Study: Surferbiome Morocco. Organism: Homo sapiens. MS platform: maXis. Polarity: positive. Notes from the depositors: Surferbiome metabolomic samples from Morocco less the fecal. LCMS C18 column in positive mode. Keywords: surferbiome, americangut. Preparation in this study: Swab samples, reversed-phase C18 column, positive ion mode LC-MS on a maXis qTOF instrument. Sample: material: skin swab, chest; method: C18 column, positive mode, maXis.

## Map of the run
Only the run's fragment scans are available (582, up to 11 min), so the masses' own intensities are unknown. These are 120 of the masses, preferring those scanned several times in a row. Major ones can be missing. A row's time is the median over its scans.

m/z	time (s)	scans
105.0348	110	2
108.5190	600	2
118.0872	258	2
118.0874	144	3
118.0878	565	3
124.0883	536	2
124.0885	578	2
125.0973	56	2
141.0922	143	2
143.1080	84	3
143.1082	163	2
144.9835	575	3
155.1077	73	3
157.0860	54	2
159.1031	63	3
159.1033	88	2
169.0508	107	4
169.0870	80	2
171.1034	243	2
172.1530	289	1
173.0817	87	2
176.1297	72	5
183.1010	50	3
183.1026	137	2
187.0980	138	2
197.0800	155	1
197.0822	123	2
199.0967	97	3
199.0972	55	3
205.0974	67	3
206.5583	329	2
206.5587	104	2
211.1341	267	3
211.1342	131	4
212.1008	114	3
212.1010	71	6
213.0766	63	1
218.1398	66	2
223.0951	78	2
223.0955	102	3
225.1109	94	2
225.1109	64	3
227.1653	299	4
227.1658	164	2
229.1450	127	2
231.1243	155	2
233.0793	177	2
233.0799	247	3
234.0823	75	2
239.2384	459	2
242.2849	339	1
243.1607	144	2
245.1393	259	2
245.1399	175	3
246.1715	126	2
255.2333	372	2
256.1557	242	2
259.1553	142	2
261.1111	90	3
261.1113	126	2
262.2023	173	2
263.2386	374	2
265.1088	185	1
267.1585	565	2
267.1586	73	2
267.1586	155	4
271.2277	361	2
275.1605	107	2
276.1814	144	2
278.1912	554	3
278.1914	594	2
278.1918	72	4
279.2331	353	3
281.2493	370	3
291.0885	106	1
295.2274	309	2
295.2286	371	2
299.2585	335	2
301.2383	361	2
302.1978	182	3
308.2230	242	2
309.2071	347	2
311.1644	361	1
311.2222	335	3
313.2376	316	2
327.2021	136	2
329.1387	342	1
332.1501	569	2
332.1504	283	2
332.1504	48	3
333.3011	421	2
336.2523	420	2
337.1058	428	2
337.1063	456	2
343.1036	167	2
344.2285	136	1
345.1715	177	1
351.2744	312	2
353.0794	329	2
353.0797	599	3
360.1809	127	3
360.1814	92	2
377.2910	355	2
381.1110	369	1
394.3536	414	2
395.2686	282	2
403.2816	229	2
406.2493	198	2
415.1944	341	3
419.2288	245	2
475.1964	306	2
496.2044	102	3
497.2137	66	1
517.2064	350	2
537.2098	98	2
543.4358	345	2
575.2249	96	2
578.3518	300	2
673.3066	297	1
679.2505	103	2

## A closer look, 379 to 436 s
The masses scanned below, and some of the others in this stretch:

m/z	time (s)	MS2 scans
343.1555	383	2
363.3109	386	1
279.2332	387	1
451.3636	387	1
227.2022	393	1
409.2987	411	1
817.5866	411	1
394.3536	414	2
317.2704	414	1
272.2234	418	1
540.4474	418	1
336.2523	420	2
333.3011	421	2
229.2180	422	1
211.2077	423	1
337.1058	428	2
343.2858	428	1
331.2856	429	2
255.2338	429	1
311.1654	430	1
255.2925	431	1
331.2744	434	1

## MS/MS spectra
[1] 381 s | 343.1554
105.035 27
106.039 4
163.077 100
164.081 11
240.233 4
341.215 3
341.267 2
Likely Di(propylene glycol) dibenzoate, CC(COCC(C)OC(=O)c1ccccc1)OC(=O)c1ccccc1 or a close isomer (C20H22O5, [M+H]+). Estimated probability 0.84.
Fragment ions: 163.077 C10H11O2+; 105.035 C7H5O+
Chance of each structure for C20H22O5 [M+H]+: 0.40 Di(propylene glycol) dibenzoate, CC(COCC(C)OC(=O)c1ccccc1)OC(=O)c1ccccc1; 0.11 2-(2-benzoyloxypropoxy)propyl benzoate, CC(COC(=O)c1ccccc1)OCC(C)OC(=O)c1ccccc1; 0.10 3-(3-benzoyloxypropoxy)propyl benzoate, O=C(OCCCOCCCOC(=O)c1ccccc1)c1ccccc1; 0.09 2-(1-benzoyloxypropan-2-yloxy)propyl benzoate, CC(COC(=O)c1ccccc1)OC(C)COC(=O)c1ccccc1; 0.30 other

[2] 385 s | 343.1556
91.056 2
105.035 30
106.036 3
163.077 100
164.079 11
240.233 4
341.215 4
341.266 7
Likely Di(propylene glycol) dibenzoate, CC(COCC(C)OC(=O)c1ccccc1)OC(=O)c1ccccc1 or a close isomer (C20H22O5, [M+H]+). Estimated probability 0.84.
Fragment ions: 163.077 C10H11O2+; 105.035 C7H5O+
Chance of each structure for C20H22O5 [M+H]+: 0.39 Di(propylene glycol) dibenzoate, CC(COCC(C)OC(=O)c1ccccc1)OC(=O)c1ccccc1; 0.11 2-(2-benzoyloxypropoxy)propyl benzoate, CC(COC(=O)c1ccccc1)OCC(C)OC(=O)c1ccccc1; 0.10 3-(3-benzoyloxypropoxy)propyl benzoate, O=C(OCCCOCCCOC(=O)c1ccccc1)c1ccccc1; 0.09 2-(1-benzoyloxypropan-2-yloxy)propyl benzoate, CC(COC(=O)c1ccccc1)OC(C)COC(=O)c1ccccc1; 0.31 other

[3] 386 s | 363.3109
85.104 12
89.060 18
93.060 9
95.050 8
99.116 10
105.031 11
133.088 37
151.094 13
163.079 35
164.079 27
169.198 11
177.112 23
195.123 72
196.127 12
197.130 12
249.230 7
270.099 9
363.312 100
Tentatively 3,6,9,12-Tetraoxatetracosan-1-ol, CCCCCCCCCCCCOCCOCCOCCOCCO or a related isomer (C20H42O5, [M+H]+). Estimated probability 0.58.
Fragment ions: 363.312 C20H43O5+ precursor; 195.123 C8H19O5+; 169.198 C12H25+; 95.050 C6H7O+
Chance of each structure for C20H42O5 [M+H]+: 0.31 3,6,9,12-Tetraoxatetracosan-1-ol, CCCCCCCCCCCCOCCOCCOCCOCCO; 0.04 2-[2-[2-[2-(3-methylundecoxy)ethoxy]ethoxy]ethoxy]ethanol, CCCCCCCCC(C)CCOCCOCCOCCOCCO; 0.65 other

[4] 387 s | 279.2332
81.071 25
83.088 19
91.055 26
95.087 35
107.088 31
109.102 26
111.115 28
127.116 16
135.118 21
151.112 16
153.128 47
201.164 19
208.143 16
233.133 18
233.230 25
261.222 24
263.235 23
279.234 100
The ion is C18H31O2+. Estimated probability 0.99.
Fragment ions: 279.234 C18H31O2+ precursor; 261.222 C18H29O+ loss of H2O; 233.230 C17H29+ loss of CH2O2; 201.164 C15H21+; 153.128 C10H17O+; 151.112 C10H15O+; 135.118 C10H15+; 109.102 C8H13+; 107.088 C8H11+; 95.087 C7H11+; 91.055 C7H7+; 81.071 C6H9+

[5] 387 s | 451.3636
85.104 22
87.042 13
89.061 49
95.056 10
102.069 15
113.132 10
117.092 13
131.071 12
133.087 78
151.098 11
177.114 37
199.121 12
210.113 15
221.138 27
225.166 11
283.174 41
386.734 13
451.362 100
C24H51O7+; most likely C24H50O7 as [M+H]+. No structure assigned. Estimated probability 0.75.
Fragment ions: 451.362 C24H51O7+ precursor; 225.166 C17H21+; 151.098 C6H15O4+; 131.071 C6H11O3+; 117.092 C6H13O2+; 113.132 C8H17+; 85.104 C6H13+
Chance of each structure for C24H50O7 [M+H]+: 0.38 Hexaethylene glycol monododecyl ether, CCCCCCCCCCCCOCCOCCOCCOCCOCCOCCO; 0.07 CCCCCCCCOCCOCCOCCOCCOCCOCCCCCCO; 0.05 CCCCCCCOCCOCCOCCOCCOCCOCCOCCCCC; 0.04 CCCCCCOCCOCCOCCOCCOCCOCCOCCCCCC; 0.04 CCCCCCCC(CCCC)OCCOCCOCCOCCOCCOCCO; 0.42 other

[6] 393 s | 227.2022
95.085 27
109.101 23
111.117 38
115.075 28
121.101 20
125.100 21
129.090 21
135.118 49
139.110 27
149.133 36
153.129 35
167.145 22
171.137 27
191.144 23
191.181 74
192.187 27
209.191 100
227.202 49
Tentatively delta-Tetradecalactone, CCCCCCCCCC1CCCC(=O)O1 or a related isomer (C14H26O2, [M+H]+). Estimated probability 0.51.
Fragment ions: 227.202 C14H27O2+ precursor; 209.191 C14H25O+ loss of H2O; 191.181 C14H23+ loss of 2 H2O; 167.145 C11H19O+ loss of C3H8O; 153.129 C10H17O+ loss of C4H10O; 149.133 C11H17+; 121.101 C9H13+; 115.075 C6H11O2+; 111.117 C8H15+; 109.101 C8H13+; 95.085 C7H11+
Chance of each structure for C14H26O2 [M+H]+: 0.36 delta-Tetradecalactone, CCCCCCCCCC1CCCC(=O)O1; 0.07 gamma-Tetradecalactone, CCCCCCCCCCC1CCC(=O)O1; 0.04 8-heptyloxocan-2-one, CCCCCCCC1CCCCCC(=O)O1; 0.53 other

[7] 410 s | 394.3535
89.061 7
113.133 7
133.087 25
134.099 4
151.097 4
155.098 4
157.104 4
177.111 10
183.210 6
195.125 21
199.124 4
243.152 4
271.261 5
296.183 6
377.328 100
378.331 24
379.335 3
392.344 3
C21H48NO5+; most likely C21H44O5 as [M+NH4]+. No structure assigned. Estimated probability 0.95. Likely class: Organooxygen compounds.
Fragment ions: 377.328 C21H45O5+ loss of NH3; 195.125 C8H19O5+; 183.210 C13H27+; 151.097 C6H15O4+; 113.133 C8H17+
Chance of each structure for C21H44O5 [M+NH4]+: 0.24 2-[2-[2-(2-tridecoxyethoxy)ethoxy]ethoxy]ethanol, CCCCCCCCCCCCCOCCOCCOCCOCCO; 0.10 2-[2-[2-[2-(11-methyldodecoxy)ethoxy]ethoxy]ethoxy]ethanol, CC(C)CCCCCCCCCCOCCOCCOCCOCCO; 0.03 CCCCCCCCCC(C)CCOCCOCCOCCOCCO (in silico); 0.63 other

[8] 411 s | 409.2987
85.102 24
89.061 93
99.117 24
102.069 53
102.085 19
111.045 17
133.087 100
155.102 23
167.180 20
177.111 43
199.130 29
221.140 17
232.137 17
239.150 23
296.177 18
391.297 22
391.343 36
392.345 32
Ion formula probably C24H41O5+.

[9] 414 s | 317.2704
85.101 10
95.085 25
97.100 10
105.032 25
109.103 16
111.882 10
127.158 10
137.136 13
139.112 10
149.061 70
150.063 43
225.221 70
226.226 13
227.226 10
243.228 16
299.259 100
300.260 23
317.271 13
A weak lead: MG 15:0, C18H36O4, [M+H]+.

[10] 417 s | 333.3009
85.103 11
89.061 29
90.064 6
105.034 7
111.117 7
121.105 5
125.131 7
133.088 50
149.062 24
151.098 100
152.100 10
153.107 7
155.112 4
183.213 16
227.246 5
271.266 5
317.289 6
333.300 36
Tentatively 2-[2-(2-tridecoxyethoxy)ethoxy]ethanol, CCCCCCCCCCCCCOCCOCCOCCO or a related isomer (C19H40O4, [M+H]+). Estimated probability 0.51. Likely class: Organooxygen compounds.
Fragment ions: 333.300 C19H41O4+ precursor; 271.266 C17H35O2+ loss of C2H6O2; 183.213 C13H27+; 151.098 C6H15O4+; 111.117 C8H15+; 85.103 C6H13+
Chance of each structure for C19H40O4 [M+H]+: 0.41 2-[2-(2-tridecoxyethoxy)ethoxy]ethanol, CCCCCCCCCCCCCOCCOCCOCCO; 0.59 other

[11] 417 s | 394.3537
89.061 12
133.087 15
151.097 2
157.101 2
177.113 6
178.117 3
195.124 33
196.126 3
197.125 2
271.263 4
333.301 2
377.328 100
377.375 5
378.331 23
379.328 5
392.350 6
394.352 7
C21H48NO5+; most likely C21H44O5 as [M+NH4]+. No structure assigned. Estimated probability 0.89. Likely class: Organooxygen compounds.
Fragment ions: 377.328 C21H45O5+ loss of NH3; 195.124 C8H19O5+
Chance of each structure for C21H44O5 [M+NH4]+: 0.25 2-[2-[2-(2-tridecoxyethoxy)ethoxy]ethoxy]ethanol, CCCCCCCCCCCCCOCCOCCOCCOCCO; 0.03 2-[2-[2-[2-(11-methyldodecoxy)ethoxy]ethoxy]ethoxy]ethanol, CC(C)CCCCCCCCCCOCCOCCOCCOCCO; 0.72 other

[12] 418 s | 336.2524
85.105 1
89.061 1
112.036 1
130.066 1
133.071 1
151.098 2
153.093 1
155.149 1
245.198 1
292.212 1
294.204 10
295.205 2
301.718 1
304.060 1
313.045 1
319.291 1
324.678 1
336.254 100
C18H35NNaO3+; most likely C18H35NO3 as [M+Na]+. No structure assigned. Another ion of the same compound would help confirm this. Estimated probability 0.71.
Fragment ions: 336.254 C18H35NNaO3+ precursor; 294.204 C15H29NNaO3+ loss of C3H6; 153.093 C9H13O2+

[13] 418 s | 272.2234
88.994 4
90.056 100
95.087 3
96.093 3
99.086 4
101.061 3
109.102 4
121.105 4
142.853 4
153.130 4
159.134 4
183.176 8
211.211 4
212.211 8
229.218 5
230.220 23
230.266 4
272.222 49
C15H30NO3+; most likely C15H29NO3 as [M+H]+. No structure assigned. Estimated probability 0.91.
Fragment ions: 272.222 C15H30NO3+ precursor; 229.218 C14H29O2+ loss of HNCO; 183.176 C12H23O+ loss of C3H7NO2; 90.056 C3H8NO2+

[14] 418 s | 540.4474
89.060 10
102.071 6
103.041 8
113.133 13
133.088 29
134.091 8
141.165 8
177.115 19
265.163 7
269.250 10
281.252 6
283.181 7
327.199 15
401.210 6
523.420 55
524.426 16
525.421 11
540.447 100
Ion formula probably C29H58N5O4+. This spectrum alone may not be enough to confirm it.

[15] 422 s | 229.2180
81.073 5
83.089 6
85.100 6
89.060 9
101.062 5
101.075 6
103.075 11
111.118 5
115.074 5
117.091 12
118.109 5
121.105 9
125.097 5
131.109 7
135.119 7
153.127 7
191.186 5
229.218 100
The ion is C14H29O2+.

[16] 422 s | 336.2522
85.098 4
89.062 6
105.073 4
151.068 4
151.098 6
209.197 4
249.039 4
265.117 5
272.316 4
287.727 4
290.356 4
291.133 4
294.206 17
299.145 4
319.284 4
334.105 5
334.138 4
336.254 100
Ion formula probably C18H35NNaO3+. Another ion of the same compound would help confirm this.

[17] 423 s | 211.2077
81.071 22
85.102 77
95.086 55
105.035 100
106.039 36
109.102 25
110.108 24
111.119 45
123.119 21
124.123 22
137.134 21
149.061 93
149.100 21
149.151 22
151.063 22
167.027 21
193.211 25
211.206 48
Ion formula probably C14H27O+.

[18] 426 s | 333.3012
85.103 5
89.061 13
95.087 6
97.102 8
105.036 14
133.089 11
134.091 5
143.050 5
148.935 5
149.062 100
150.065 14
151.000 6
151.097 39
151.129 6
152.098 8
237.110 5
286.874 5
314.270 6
The ion is C19H41O4+. This scan alone may not settle the call. Much of the strong signal is not assigned to this ion.

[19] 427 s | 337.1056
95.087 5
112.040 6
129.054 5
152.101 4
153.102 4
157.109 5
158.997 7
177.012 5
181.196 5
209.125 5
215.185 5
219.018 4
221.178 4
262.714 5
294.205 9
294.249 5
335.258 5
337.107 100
Ion formula probably C18H18NaO5+. Another ion of the same compound would help confirm this.

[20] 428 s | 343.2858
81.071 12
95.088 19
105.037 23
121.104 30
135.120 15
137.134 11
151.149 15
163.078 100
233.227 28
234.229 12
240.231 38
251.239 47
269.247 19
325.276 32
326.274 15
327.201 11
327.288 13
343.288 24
The ion is C20H39O4+. Much of the strong signal is not assigned to this ion.

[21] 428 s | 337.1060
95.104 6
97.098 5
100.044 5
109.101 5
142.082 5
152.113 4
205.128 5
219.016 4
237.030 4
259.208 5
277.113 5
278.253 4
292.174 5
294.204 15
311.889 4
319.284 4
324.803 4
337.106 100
The ion is C18H18NaO5+. Another ion of the same compound would help confirm this.

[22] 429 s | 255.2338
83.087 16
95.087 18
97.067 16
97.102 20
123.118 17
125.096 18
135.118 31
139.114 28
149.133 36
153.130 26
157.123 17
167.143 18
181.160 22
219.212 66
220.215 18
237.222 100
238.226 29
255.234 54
The ion is C16H31O2+. Estimated probability 1.00.
Fragment ions: 255.234 C16H31O2+ precursor; 237.222 C16H29O+ loss of H2O; 219.212 C16H27+ loss of 2 H2O; 181.160 C12H21O+ loss of C4H10O; 167.143 C11H19O+ loss of C5H12O; 157.123 C9H17O2+ loss of C7H14; 153.130 C10H17O+; 139.114 C9H15O+; 135.118 C10H15+; 125.096 C8H13O+; 123.118 C9H15+; 97.102 C7H13+; 97.067 C6H9O+; 95.087 C7H11+; 83.087 C6H11+

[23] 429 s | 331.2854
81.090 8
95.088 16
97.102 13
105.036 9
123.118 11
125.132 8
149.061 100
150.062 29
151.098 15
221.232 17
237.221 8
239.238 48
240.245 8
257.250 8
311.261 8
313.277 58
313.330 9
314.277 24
The ion is C19H39O4+.

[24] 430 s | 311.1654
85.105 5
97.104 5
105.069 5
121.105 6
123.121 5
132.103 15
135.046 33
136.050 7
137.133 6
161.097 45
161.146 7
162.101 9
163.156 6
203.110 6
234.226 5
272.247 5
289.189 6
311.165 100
[M+H]+ of C20H22O3; best candidate, uncertain: Avobenzone, COc1ccc(C(=O)CC(=O)c2ccc(C(C)(C)C)cc2)cc1.

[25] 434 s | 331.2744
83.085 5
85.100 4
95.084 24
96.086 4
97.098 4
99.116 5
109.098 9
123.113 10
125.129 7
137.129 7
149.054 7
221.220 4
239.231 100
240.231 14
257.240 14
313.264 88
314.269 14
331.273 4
Neutral losses: H2O to 313.264. By mass alone: 83.085 C6H11+.

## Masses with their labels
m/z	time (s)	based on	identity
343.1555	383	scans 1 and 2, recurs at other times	likely Di(propylene glycol) dibenzoate or an isomer, C20H22O5 [M+H]+, usually a lab contaminant (perhaps background, or a peak's tail)
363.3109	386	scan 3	tentatively 3,6,9,12-Tetraoxatetracosan-1-ol or an isomer, C20H42O5 [M+H]+, usually a lab contaminant
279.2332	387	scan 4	C18H31O2+
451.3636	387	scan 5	probably C24H50O7 [M+H]+
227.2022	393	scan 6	tentatively delta-Tetradecalactone or an isomer, C14H26O2 [M+H]+
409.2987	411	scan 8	tentatively C24H41O5+
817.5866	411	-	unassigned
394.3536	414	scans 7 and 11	probably C21H44O5 [M+NH4]+
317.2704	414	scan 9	tentatively MG 15:0, C18H36O4 [M+H]+
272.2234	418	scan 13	probably C15H29NO3 [M+H]+
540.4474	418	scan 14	tentatively C29H58N5O4+
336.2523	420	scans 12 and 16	probably C18H35NO3 [M+Na]+
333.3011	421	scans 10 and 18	tentatively 2-[2-(2-tridecoxyethoxy)ethoxy]ethanol or an isomer, C19H40O4 [M+H]+, usually a lab contaminant
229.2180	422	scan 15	probably C14H29O2+
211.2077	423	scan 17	tentatively C14H27O+
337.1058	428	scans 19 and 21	tentatively C18H18NaO5+
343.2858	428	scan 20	probably C20H39O4+ (the spectrum may be mixed)
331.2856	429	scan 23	probably C19H39O4+
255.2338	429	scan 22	C16H31O2+
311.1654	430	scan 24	tentatively Avobenzone, C20H22O3 [M+H]+
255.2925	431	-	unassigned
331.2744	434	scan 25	unassigned